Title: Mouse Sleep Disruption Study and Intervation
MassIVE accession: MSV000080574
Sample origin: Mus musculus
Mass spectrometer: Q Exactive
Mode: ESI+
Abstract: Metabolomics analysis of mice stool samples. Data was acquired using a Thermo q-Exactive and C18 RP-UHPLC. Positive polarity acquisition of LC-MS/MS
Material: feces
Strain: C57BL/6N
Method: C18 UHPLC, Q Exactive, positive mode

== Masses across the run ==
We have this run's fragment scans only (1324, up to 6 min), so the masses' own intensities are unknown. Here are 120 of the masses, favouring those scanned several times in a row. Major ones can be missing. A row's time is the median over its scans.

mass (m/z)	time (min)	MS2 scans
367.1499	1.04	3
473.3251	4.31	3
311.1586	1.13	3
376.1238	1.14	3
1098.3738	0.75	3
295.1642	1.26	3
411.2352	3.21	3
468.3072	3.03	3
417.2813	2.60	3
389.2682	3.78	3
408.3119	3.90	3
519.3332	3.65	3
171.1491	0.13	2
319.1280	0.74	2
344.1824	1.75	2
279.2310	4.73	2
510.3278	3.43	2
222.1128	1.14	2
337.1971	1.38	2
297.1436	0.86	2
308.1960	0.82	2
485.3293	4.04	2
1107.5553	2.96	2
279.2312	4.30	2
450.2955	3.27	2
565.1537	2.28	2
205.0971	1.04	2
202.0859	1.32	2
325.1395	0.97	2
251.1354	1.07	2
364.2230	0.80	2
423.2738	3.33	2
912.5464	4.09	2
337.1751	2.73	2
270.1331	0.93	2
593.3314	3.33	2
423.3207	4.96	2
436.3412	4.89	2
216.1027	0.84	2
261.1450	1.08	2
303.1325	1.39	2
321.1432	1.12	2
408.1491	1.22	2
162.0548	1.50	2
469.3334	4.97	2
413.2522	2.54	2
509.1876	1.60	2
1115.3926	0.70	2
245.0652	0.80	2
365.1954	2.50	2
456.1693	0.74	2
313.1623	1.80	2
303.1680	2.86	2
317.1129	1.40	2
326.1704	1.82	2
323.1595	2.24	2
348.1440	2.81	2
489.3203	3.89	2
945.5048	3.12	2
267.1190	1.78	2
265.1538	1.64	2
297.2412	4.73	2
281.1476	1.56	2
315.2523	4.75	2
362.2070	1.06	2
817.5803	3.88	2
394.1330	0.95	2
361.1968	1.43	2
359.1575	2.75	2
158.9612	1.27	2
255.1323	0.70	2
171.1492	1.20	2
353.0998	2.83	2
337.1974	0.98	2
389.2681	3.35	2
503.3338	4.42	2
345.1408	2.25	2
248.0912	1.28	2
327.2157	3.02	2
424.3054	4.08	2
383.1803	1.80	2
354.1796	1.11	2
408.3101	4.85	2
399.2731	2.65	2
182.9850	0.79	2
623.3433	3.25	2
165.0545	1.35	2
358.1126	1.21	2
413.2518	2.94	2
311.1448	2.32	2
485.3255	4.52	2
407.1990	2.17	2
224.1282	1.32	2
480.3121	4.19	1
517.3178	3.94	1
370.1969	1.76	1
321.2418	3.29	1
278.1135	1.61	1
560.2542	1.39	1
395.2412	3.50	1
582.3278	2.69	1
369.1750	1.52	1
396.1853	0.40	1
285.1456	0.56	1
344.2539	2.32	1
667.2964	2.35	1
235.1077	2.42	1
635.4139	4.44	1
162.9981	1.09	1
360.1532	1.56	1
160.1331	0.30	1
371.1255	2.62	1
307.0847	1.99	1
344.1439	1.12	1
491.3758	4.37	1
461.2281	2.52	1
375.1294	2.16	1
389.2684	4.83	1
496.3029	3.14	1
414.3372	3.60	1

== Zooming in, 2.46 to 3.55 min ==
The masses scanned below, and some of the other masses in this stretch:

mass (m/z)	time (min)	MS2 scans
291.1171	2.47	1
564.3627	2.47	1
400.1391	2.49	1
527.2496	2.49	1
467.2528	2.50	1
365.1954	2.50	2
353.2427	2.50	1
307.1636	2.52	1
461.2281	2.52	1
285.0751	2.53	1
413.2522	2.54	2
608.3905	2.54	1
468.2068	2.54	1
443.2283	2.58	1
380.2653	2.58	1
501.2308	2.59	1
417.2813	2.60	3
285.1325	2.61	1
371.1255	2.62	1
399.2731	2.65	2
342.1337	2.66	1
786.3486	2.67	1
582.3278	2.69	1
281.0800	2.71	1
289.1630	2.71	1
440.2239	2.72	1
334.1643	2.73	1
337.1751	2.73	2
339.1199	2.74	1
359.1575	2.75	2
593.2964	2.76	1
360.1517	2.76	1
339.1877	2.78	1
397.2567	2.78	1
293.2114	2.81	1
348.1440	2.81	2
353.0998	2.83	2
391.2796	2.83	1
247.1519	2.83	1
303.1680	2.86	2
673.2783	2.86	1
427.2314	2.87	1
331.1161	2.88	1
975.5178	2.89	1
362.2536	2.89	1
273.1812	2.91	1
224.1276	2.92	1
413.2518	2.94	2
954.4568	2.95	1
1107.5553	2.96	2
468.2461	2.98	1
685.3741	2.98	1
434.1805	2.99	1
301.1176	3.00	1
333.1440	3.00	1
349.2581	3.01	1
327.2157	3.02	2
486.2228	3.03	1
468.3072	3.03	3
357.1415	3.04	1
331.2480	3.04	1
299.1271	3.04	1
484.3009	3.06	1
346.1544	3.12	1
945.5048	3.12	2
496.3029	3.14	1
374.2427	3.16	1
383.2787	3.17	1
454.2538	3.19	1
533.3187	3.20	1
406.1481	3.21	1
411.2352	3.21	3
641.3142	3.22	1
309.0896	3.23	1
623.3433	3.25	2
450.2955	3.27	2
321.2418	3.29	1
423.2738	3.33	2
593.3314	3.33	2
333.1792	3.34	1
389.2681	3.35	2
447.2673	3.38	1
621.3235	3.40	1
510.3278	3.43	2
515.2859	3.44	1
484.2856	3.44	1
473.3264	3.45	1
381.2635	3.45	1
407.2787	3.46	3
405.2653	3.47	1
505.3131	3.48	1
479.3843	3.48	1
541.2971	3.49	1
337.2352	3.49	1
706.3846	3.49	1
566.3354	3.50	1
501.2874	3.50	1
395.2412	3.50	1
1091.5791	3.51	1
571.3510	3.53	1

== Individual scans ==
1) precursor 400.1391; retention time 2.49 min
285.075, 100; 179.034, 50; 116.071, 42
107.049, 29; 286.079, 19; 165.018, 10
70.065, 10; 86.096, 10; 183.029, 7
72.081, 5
Likely formula C21H21NO7 ([M+H]+, ion C21H22NO7+). Confidence 0.98.
Assigned peaks:
  m/z 285.075 C16H13O5+
  m/z 183.029 C8H7O5+
  m/z 179.034 C9H7O4+
  m/z 165.018 C8H5O4+
  m/z 116.071 C5H10NO2+
  m/z 107.049 C7H7O+
  m/z 86.096 C5H12N+
  m/z 72.081 C4H10N+
  m/z 70.065 C4H8N+

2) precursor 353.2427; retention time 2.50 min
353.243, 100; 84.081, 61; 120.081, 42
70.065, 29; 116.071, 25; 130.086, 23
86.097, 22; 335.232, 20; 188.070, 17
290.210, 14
Best ion formula, uncertain: C19H33N2O4+. Confidence 0.57.
Assigned peaks:
  m/z 353.243 C19H33N2O4+ (precursor)
  m/z 335.232 C19H31N2O3+ loss of H2O
  m/z 290.210 C18H28NO2+ loss of CH5NO2
  m/z 188.070 C11H10NO2+
  m/z 130.086 C6H12NO2+
  m/z 120.081 C8H10N+
  m/z 116.071 C5H10NO2+
  m/z 86.097 C5H12N+
  m/z 84.081 C5H10N+
  m/z 70.065 C4H8N+

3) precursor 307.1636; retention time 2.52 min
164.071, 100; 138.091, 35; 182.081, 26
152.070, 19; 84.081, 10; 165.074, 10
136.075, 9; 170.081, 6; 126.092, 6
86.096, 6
Ion formula C16H23N2O4+; adduct and structure open. Confidence 0.99.
Assigned peaks:
  m/z 182.081 C9H12NO3+
  m/z 170.081 C8H12NO3+
  m/z 164.071 C9H10NO2+
  m/z 152.070 C8H10NO2+
  m/z 138.091 C8H12NO+
  m/z 136.075 C8H10NO+
  m/z 126.092 C7H12NO+
  m/z 86.096 C5H12N+
  m/z 84.081 C5H10N+

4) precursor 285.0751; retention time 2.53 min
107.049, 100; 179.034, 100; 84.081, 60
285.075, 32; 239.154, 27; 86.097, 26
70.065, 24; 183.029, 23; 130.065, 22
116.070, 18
Small ions: 130.065 C9H8N+, 116.070 C5H10NO2+, 86.097 C5H12N+, 84.081 C5H10N+, 70.065 C4H8N+. No confident formula. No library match.

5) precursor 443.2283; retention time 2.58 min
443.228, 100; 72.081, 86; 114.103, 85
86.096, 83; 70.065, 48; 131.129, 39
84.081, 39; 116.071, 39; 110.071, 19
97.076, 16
Likely formula C23H30N4O5 ([M+H]+, ion C23H31N4O5+). Confidence 0.91.
Assigned peaks:
  m/z 443.228 C23H31N4O5+ (precursor)
  m/z 131.129 C5H15N4+
  m/z 116.071 C5H10NO2+
  m/z 114.103 C5H12N3+
  m/z 110.071 C5H8N3+
  m/z 97.076 C5H9N2+
  m/z 86.096 C5H12N+
  m/z 84.081 C5H10N+
  m/z 72.081 C4H10N+
  m/z 70.065 C4H8N+

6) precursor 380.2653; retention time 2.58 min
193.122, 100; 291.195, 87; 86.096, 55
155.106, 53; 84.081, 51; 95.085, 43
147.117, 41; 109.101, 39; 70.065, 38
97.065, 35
Best ion formula, uncertain: C18H38NO7+. A better scan would help confirm this. Confidence 0.73.
Assigned peaks:
  m/z 291.195 C18H27O3+
  m/z 193.122 C12H17O2+
  m/z 155.106 C9H15O2+
  m/z 147.117 C11H15+
  m/z 109.101 C8H13+
  m/z 97.065 C6H9O+
  m/z 95.085 C7H11+

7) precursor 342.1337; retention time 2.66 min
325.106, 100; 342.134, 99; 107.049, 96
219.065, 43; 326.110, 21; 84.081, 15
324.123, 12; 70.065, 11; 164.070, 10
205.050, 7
Ion formula C19H20NO5+; adduct and structure open. Confidence 0.93.
Assigned peaks:
  m/z 342.134 C19H20NO5+ (precursor)
  m/z 325.106 C19H17O5+ loss of NH3
  m/z 324.123 C19H18NO4+ loss of H2O
  m/z 219.065 C12H11O4+
  m/z 205.050 C11H9O4+
  m/z 164.070 C9H10NO2+
  m/z 107.049 C7H7O+
  m/z 84.081 C5H10N+
  m/z 70.065 C4H8N+

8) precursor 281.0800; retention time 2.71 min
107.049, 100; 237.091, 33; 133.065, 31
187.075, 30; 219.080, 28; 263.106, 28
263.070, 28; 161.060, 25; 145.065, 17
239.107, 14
Ion formula C17H13O4+; adduct and structure open. Confidence 1.00.
Assigned peaks:
  m/z 263.070 C17H11O3+ loss of H2O
  m/z 237.091 C16H13O2+ loss of CO2
  m/z 219.080 C16H11O+ loss of CH2O3
  m/z 161.060 C10H9O2+
  m/z 145.065 C10H9O+
  m/z 133.065 C9H9O+
  m/z 107.049 C7H7O+

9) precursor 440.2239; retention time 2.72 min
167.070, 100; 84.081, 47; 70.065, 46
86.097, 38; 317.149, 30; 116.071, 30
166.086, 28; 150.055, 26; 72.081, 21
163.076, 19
Ion formula C22H34NO8+; adduct and structure open. Confidence 1.00.
Assigned peaks:
  m/z 167.070 C9H11O3+
  m/z 166.086 C9H12NO2+
  m/z 163.076 C10H11O2+
  m/z 150.055 C8H8NO2+

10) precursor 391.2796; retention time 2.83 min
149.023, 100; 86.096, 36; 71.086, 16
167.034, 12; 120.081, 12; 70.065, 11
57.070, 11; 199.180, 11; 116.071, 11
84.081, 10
Small ions: 120.081 C8H10N+, 116.071 C5H10NO2+, 86.096 C5H12N+, 84.081 C5H10N+, 71.086 C5H11+, 70.065 C4H8N+, 57.070 C4H9+. No confident formula. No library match.

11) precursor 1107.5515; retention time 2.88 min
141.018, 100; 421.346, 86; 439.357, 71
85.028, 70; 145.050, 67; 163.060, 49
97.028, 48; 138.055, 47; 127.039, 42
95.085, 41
Tentatively CC1(C)CC2C3=CCC4C5(C)CCC(OC6OC(C(=O)O)C(O)C(O)C6OC6OC(CO)C(O)C(O)C6OC6OC(CO)C(O)C(O)C6O)C(C)(CO)C5CCC4(C)C3(C)CCC2(C)C(OC2OCC(O)C(O)C2O)C1O or a related isomer (C53H86O24, [M+H]+). Confidence 0.53. Likely class: Prenol lipids.
Assigned peaks:
  m/z 439.357 C30H47O2+
  m/z 421.346 C30H45O+
  m/z 163.060 C6H11O5+
  m/z 145.050 C6H9O4+
  m/z 141.018 C6H5O4+
  m/z 127.039 C6H7O3+
  m/z 97.028 C5H5O2+
  m/z 95.085 C7H11+
  m/z 85.028 C4H5O2+

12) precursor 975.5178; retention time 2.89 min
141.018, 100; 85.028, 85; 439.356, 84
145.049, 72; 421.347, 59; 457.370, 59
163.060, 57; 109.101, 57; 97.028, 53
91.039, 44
Small ions: 109.101 C8H13+, 91.039 C3H7O3+, 85.028 C4H5O2+. No confident formula. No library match.

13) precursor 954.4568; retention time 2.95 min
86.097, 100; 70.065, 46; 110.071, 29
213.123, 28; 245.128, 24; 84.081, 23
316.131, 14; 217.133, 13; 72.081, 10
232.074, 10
Small ions: 86.097 C5H12N+, 84.081 C5H10N+, 72.081 C4H10N+, 70.065 C4H8N+. No confident formula. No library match.

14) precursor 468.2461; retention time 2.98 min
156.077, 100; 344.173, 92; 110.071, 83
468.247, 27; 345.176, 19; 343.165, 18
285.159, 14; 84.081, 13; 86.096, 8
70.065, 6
Ion formula C24H35N3NaO5+; adduct and structure open. Another ion of the same compound would help confirm this. Confidence 0.93.
Assigned peaks:
  m/z 468.247 C24H35N3NaO5+ (precursor)
  m/z 156.077 C6H10N3O2+
  m/z 110.071 C5H8N3+
  m/z 86.096 C5H12N+
  m/z 84.081 C5H10N+
  m/z 70.065 C4H8N+

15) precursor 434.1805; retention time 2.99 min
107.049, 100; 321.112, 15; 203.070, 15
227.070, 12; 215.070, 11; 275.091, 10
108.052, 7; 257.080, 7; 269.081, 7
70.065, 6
Likely formula C22H24O8 ([M+NH4]+, ion C22H28NO8+). Confidence 0.97.
Assigned peaks:
  m/z 321.112 C20H17O4+
  m/z 275.091 C15H15O5+
  m/z 269.081 C16H13O4+
  m/z 257.080 C15H13O4+
  m/z 227.070 C14H11O3+
  m/z 215.070 C13H11O3+
  m/z 203.070 C12H11O3+
  m/z 107.049 C7H7O+

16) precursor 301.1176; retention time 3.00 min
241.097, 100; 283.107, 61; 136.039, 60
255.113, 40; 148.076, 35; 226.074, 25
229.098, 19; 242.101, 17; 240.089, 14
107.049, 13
Ion formula C16H17N2O4+; adduct and structure open. Confidence 1.00.
Assigned peaks:
  m/z 283.107 C16H15N2O3+ loss of H2O
  m/z 255.113 C15H15N2O2+ loss of CH2O2
  m/z 241.097 C14H13N2O2+ loss of C2H4O2
  m/z 240.089 C14H12N2O2+•
  m/z 229.098 C13H13N2O2+ loss of C3H4O2
  m/z 226.074 C13H10N2O2+•
  m/z 148.076 C9H10NO+
  m/z 136.039 C7H6NO2+
  m/z 107.049 C7H7O+

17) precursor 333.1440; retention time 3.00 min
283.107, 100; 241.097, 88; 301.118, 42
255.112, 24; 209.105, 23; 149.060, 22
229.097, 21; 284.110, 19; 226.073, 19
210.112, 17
Likely formula C17H20N2O5 ([M+H]+, ion C17H21N2O5+). Confidence 0.93.
Assigned peaks:
  m/z 301.118 C16H17N2O4+ loss of CH4O
  m/z 283.107 C16H15N2O3+
  m/z 255.112 C15H15N2O2+ loss of C2H6O3
  m/z 241.097 C14H13N2O2+ loss of C3H8O3
  m/z 229.097 C13H13N2O2+
  m/z 226.073 C13H10N2O2+•
  m/z 210.112 C11H16NO3+
  m/z 209.105 C11H15NO3+•
  m/z 149.060 C9H9O2+

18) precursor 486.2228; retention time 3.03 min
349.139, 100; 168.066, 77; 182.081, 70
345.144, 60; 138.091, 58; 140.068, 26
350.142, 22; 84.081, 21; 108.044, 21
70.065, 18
Small ions: 84.081 C5H10N+, 70.065 C4H8N+. Tentative formulas, best first: C25H32N3O7+ 0.11. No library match.

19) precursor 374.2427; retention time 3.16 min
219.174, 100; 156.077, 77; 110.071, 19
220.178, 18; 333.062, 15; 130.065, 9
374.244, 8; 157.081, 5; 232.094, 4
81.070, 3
Likely formula C21H31N3O3 ([M+H]+, ion C21H32N3O3+). Confidence 0.96. Likely class: Carboxylic acids and derivatives.
Candidates for C21H31N3O3 [M+H]+, with the chance of each:
  CC(C)(C)c1cc(CNC(Cc2cnc[nH]2)C(=O)O)cc(C(C)(C)C)c1O (in silico) 0.20
  not listed 0.80
Assigned peaks:
  m/z 374.244 C21H32N3O3+ (precursor)
  m/z 219.174 C15H23O+
  m/z 156.077 C6H10N3O2+
  m/z 130.065 C9H8N+
  m/z 110.071 C5H8N3+

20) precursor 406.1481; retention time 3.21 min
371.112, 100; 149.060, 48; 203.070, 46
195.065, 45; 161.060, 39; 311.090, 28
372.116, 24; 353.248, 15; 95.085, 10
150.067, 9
Likely formula C20H20O8 ([M+NH4]+, ion C20H24NO8+). Confidence 0.95.
Assigned peaks:
  m/z 371.112 C20H19O7+ loss of H2O + NH3
  m/z 311.090 C18H15O5+
  m/z 203.070 C12H11O3+
  m/z 195.065 C10H11O4+
  m/z 161.060 C10H9O2+
  m/z 149.060 C9H9O2+
  m/z 95.085 C7H11+

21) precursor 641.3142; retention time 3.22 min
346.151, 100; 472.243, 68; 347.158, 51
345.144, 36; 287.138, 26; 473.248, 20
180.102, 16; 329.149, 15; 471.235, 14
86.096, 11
Small ions: 86.096 C5H12N+. No confident formula. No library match.

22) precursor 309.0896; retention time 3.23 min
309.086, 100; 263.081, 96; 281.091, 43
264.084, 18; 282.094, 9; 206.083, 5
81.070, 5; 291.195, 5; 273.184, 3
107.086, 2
Best ion formula, uncertain: C17H13N2O4+. Confidence 0.74.
Assigned peaks:
  m/z 309.086 C17H13N2O4+ (precursor)
  m/z 281.091 C16H13N2O3+ loss of CO
  m/z 263.081 C16H11N2O2+ loss of CH2O2

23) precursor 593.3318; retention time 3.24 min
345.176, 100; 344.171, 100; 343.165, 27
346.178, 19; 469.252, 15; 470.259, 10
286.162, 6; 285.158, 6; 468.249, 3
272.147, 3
Likely formula C33H44N4O6 ([M+H]+, ion C33H45N4O6+). Confidence 0.92. Likely class: Tetrapyrroles and derivatives.
Candidates for C33H44N4O6 [M+H]+, with the chance of each:
  CCC1=C(C)C(=O)NC1CC1=NC(=Cc2[nH]c(CC3NC(=O)C(CC)C3C)c(C)c2CCC(=O)O)C(CCC(=O)O)=C1C (in silico) 0.13
  not listed 0.87
Assigned peaks:
  m/z 345.176 C14H25N4O6+
  m/z 343.165 C19H23N2O4+
  m/z 285.158 C17H21N2O2+

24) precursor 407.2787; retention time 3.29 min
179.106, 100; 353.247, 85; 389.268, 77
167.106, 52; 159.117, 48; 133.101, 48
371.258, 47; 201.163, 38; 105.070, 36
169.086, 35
Likely formula C24H38O5 ([M+H]+, ion C24H39O5+). Confidence 0.98. Likely class: Steroids and steroid derivatives.
Assigned peaks:
  m/z 389.268 C24H37O4+ loss of H2O
  m/z 371.258 C24H35O3+ loss of 2 H2O
  m/z 353.247 C24H33O2+ loss of 3 H2O
  m/z 201.163 C15H21+
  m/z 179.106 C11H15O2+
  m/z 169.086 C9H13O3+
  m/z 167.106 C10H15O2+
  m/z 159.117 C12H15+
  m/z 133.101 C10H13+
  m/z 105.070 C8H9+

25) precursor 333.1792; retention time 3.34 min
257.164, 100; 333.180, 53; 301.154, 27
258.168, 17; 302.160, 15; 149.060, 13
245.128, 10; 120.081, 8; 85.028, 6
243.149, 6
Likely formula C18H24N2O4 ([M+H]+, ion C18H25N2O4+). Confidence 0.96.
Assigned peaks:
  m/z 333.180 C18H25N2O4+ (precursor)
  m/z 302.160 C17H22N2O3+•
  m/z 301.154 C17H21N2O3+ loss of CH4O
  m/z 257.164 C16H21N2O+ loss of C2H4O3
  m/z 245.128 C14H17N2O2+ loss of C4H8O2
  m/z 243.149 C15H19N2O+ loss of C3H6O3
  m/z 149.060 C9H9O2+
  m/z 120.081 C8H10N+
  m/z 85.028 C4H5O2+

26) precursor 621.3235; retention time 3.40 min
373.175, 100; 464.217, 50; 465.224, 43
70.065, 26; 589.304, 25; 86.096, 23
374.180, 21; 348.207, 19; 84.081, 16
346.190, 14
Likely formula C34H44N4O7 ([M+H]+, ion C34H45N4O7+). Confidence 0.92. Likely class: Tetrapyrroles and derivatives.
Candidates for C34H44N4O7 [M+H]+, with the chance of each:
  CCC1=C(C)C(Cc2[nH]c(C=C3N=C(C=C4NC(=O)C(C)C4C(C)OC)C(C)=C3CCC(=O)O)c(CCC(=O)O)c2C)NC1=O (in silico) 0.11
  not listed 0.89
Assigned peaks:
  m/z 589.304 C33H41N4O6+ loss of CH4O
  m/z 465.224 C28H33O6+
  m/z 464.217 C26H30N3O5+
  m/z 373.175 C20H25N2O5+
  m/z 348.207 C22H26N3O+
  m/z 346.190 C22H24N3O+
  m/z 86.096 C5H12N+
  m/z 84.081 C5H10N+
  m/z 70.065 C4H8N+

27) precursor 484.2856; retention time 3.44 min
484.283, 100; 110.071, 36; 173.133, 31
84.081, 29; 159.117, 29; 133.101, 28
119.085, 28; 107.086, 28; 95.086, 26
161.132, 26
Small ions: 173.133 C13H17+, 161.132 C12H17+, 159.117 C12H15+, 133.101 C10H13+, 119.085 C9H11+, 107.086 C8H11+, 95.086 C7H11+, 84.081 C5H10N+. Tentative formulas, best first: C20H42N3O10+ 0.31. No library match.

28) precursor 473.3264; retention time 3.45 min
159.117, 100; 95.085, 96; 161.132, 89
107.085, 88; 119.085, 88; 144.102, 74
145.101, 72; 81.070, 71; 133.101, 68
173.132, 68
Small ions: 173.132 C13H17+, 161.132 C12H17+, 159.117 C12H15+, 145.101 C11H13+, 133.101 C10H13+, 119.085 C9H11+, 107.085 C8H11+, 95.085 C7H11+, 81.070 C6H9+. Tentative formulas, best first: C30H41N4O+ 0.20. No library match.

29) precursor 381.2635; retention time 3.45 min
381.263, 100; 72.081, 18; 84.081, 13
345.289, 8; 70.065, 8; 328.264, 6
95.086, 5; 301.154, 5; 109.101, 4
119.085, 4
Small ions: 119.085 C9H11+, 109.101 C8H13+, 95.086 C7H11+, 84.081 C5H10N+, 72.081 C4H10N+, 70.065 C4H8N+. No confident formula. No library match.

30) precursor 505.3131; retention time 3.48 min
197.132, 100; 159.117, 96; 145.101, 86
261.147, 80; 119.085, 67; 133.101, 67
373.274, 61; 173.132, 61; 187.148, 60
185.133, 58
Losses from the precursor: C5H8O4 to 373.274. Small ions: 173.132 C13H17+, 159.117 C12H15+, 145.101 C11H13+, 133.101 C10H13+, 119.085 C9H11+. No confident formula. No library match.

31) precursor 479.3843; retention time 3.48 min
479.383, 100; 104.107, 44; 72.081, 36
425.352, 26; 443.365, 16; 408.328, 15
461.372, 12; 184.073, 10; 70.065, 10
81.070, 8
[M+H]+ of C28H50N2O4; probably Putrescine-CA, CC(CCC(=O)NCCCCN)C1CCC2C3C(O)CC4CC(O)CCC4(C)C3CC(O)C12C or a near isomer. Confidence 0.82. Likely class: Steroids and steroid derivatives.
Candidates for C28H50N2O4 [M+H]+, with the chance of each:
  Putrescine-CA, CC(CCC(=O)NCCCCN)C1CCC2C3C(O)CC4CC(O)CCC4(C)C3CC(O)C12C 0.14
  CC(CCC(=O)NCCCCN)C1CCC2C3C(O)C(O)C4CC(O)CCC4(C)C3CCC12C (in silico) 0.06
  not listed 0.80
Assigned peaks:
  m/z 479.383 C28H51N2O4+ (precursor)
  m/z 461.372 C28H49N2O3+ loss of H2O
  m/z 443.365 C28H47N2O2+ loss of 2 H2O
  m/z 425.352 C28H45N2O+ loss of 3 H2O
  m/z 408.328 C28H42NO+
  m/z 104.107 C5H14NO+
  m/z 81.070 C6H9+
  m/z 72.081 C4H10N+
  m/z 70.065 C4H8N+

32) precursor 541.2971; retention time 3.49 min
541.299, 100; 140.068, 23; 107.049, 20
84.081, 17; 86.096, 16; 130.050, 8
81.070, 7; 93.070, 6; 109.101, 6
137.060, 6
Small ions: 130.050 C5H8NO3+, 109.101 C8H13+, 93.070 C7H9+, 86.096 C5H12N+, 84.081 C5H10N+, 81.070 C6H9+. No confident formula. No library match.

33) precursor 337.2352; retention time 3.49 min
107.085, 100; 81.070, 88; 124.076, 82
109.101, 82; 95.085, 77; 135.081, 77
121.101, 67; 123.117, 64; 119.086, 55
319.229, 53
Small ions: 123.117 C9H15+, 121.101 C9H13+, 119.086 C9H11+, 109.101 C8H13+, 107.085 C8H11+, 95.085 C7H11+, 81.070 C6H9+. No confident formula. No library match.

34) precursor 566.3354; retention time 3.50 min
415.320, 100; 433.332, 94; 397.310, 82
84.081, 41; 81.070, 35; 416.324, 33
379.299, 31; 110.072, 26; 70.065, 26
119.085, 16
Best ion formula, uncertain: C27H52NO9S+. Confidence 0.81. Likely class: Steroids and steroid derivatives.
Assigned peaks:
  m/z 433.332 C24H49O4S+
  m/z 119.085 C9H11+
  m/z 81.070 C6H9+

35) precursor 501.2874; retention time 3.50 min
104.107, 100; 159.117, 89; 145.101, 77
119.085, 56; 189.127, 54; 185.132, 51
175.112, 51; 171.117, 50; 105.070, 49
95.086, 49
Small ions: 171.117 C13H15+, 159.117 C12H15+, 145.101 C11H13+, 119.085 C9H11+, 105.070 C8H9+, 104.107 C5H14NO+, 95.086 C7H11+. No confident formula. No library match.

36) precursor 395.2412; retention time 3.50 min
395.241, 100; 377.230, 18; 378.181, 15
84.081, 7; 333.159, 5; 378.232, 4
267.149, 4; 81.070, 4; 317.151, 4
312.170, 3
Losses from the precursor: H2O to 377.230. Small ions: 84.081 C5H10N+, 81.070 C6H9+. No confident formula. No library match.

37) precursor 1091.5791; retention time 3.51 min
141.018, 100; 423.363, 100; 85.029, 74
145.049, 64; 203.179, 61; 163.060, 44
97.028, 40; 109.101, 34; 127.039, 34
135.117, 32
Best ion formula, uncertain: C50H92N4NaO16S2+. Another ion of the same compound would help confirm this. Confidence 0.63.
Assigned peaks:
  m/z 203.179 C15H23+
  m/z 135.117 C10H15+
  m/z 127.039 C6H7O3+
  m/z 109.101 C8H13+
  m/z 97.028 C5H5O2+
  m/z 85.029 C4H5O2+

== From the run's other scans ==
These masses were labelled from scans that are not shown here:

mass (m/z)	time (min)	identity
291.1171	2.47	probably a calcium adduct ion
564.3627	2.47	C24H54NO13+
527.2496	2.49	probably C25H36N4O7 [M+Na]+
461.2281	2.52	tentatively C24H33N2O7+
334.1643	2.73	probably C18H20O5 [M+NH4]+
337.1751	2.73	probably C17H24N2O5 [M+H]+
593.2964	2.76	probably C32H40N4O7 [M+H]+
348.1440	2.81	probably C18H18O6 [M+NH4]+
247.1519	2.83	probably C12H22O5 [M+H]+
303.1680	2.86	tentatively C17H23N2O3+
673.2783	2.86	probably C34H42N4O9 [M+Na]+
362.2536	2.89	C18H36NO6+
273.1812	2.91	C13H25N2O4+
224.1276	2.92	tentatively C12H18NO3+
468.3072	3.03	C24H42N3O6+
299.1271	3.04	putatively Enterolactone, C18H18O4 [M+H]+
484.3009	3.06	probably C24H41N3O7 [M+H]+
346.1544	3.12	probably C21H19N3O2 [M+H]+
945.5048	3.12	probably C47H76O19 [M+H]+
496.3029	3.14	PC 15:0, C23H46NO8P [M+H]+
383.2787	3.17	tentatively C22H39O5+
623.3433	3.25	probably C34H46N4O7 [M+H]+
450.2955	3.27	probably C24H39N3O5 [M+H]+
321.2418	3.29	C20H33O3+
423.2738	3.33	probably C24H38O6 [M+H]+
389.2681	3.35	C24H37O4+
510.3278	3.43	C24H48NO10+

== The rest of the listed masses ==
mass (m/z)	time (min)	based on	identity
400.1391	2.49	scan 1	probably C21H21NO7 [M+H]+
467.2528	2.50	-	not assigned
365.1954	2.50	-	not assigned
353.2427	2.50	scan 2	tentatively C19H33N2O4+
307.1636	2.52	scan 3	C16H23N2O4+
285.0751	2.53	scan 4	not assigned
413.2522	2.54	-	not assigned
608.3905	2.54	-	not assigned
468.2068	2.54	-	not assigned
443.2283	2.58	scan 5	probably C23H30N4O5 [M+H]+
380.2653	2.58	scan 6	tentatively C18H38NO7+
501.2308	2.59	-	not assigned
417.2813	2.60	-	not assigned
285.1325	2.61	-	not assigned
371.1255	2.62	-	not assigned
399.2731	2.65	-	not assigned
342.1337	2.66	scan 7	C19H20NO5+
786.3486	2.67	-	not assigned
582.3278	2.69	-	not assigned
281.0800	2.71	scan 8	C17H13O4+
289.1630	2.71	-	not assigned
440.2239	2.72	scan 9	C22H34NO8+
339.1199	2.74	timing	probably [M+Na]+ of the molecule that gives 334.1643 (C18H20O5)
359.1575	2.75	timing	probably [M+Na]+ of the molecule that gives 337.1751 (C17H24N2O5)
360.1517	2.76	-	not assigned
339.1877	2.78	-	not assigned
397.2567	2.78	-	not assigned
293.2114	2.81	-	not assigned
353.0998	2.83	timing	probably [M+Na]+ of the molecule that gives 348.1440 (C18H18O6)
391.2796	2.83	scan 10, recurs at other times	not assigned (perhaps background, or a peak's tail)
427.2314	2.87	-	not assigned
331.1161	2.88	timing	probably [M+H]+ of the molecule that gives 348.1440 (C18H18O6)
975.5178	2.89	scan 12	not assigned
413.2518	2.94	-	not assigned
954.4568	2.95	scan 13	not assigned
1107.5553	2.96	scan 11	tentatively CC1(C)CC2C3=CCC4C5(C)CCC(OC6OC(C(=O)O)C(O)C(O)C6OC6OC(CO)C(O)C(O)C6OC6OC(CO)C(O)C(O)C6O)C(C)(CO)C5CCC4(C)C3(C)CCC2(C)C(OC2OCC(O)C(O)C2O)C1O or an isomer, C53H86O24 [M+H]+
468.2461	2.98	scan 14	probably C24H35N3NaO5+
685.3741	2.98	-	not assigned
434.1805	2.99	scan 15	probably C22H24O8 [M+NH4]+
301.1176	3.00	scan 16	C16H17N2O4+
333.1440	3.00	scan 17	probably C17H20N2O5 [M+H]+
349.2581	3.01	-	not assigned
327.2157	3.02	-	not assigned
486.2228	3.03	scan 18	not assigned
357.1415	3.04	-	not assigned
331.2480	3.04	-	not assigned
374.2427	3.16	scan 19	probably C21H31N3O3 [M+H]+
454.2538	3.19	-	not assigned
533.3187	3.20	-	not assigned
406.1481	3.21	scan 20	probably C20H20O8 [M+NH4]+
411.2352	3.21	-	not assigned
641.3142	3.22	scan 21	not assigned
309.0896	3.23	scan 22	tentatively C17H13N2O4+
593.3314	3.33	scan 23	probably C33H44N4O6 [M+H]+
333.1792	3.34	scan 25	probably C18H24N2O4 [M+H]+
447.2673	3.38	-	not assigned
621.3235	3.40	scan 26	probably C34H44N4O7 [M+H]+
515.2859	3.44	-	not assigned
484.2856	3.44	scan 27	not assigned
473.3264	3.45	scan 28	not assigned
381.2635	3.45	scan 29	not assigned
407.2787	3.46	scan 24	probably C24H38O5 [M+H]+
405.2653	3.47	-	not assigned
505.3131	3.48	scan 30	not assigned
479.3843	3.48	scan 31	likely Putrescine-CA or an isomer, C28H50N2O4 [M+H]+
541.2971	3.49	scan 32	not assigned
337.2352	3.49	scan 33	not assigned
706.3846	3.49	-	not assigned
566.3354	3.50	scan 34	tentatively C27H52NO9S+
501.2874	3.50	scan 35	not assigned
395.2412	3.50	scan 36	not assigned
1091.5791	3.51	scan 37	tentatively C50H92N4NaO16S2+
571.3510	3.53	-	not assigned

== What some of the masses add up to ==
- At 2.73 min, 2 masses probably come from one molecule, C18H20O5: 334.1643 [M+NH4]+ and 339.1199 [M+Na]+.
- At 2.73 min, 2 masses probably come from one molecule, C17H24N2O5: 337.1751 [M+H]+ and 359.1575 [M+Na]+.
- At 2.81 min, 3 masses probably come from one molecule, C18H18O6: 348.1440 [M+NH4]+, 331.1161 [M+H]+ and 353.0998 [M+Na]+.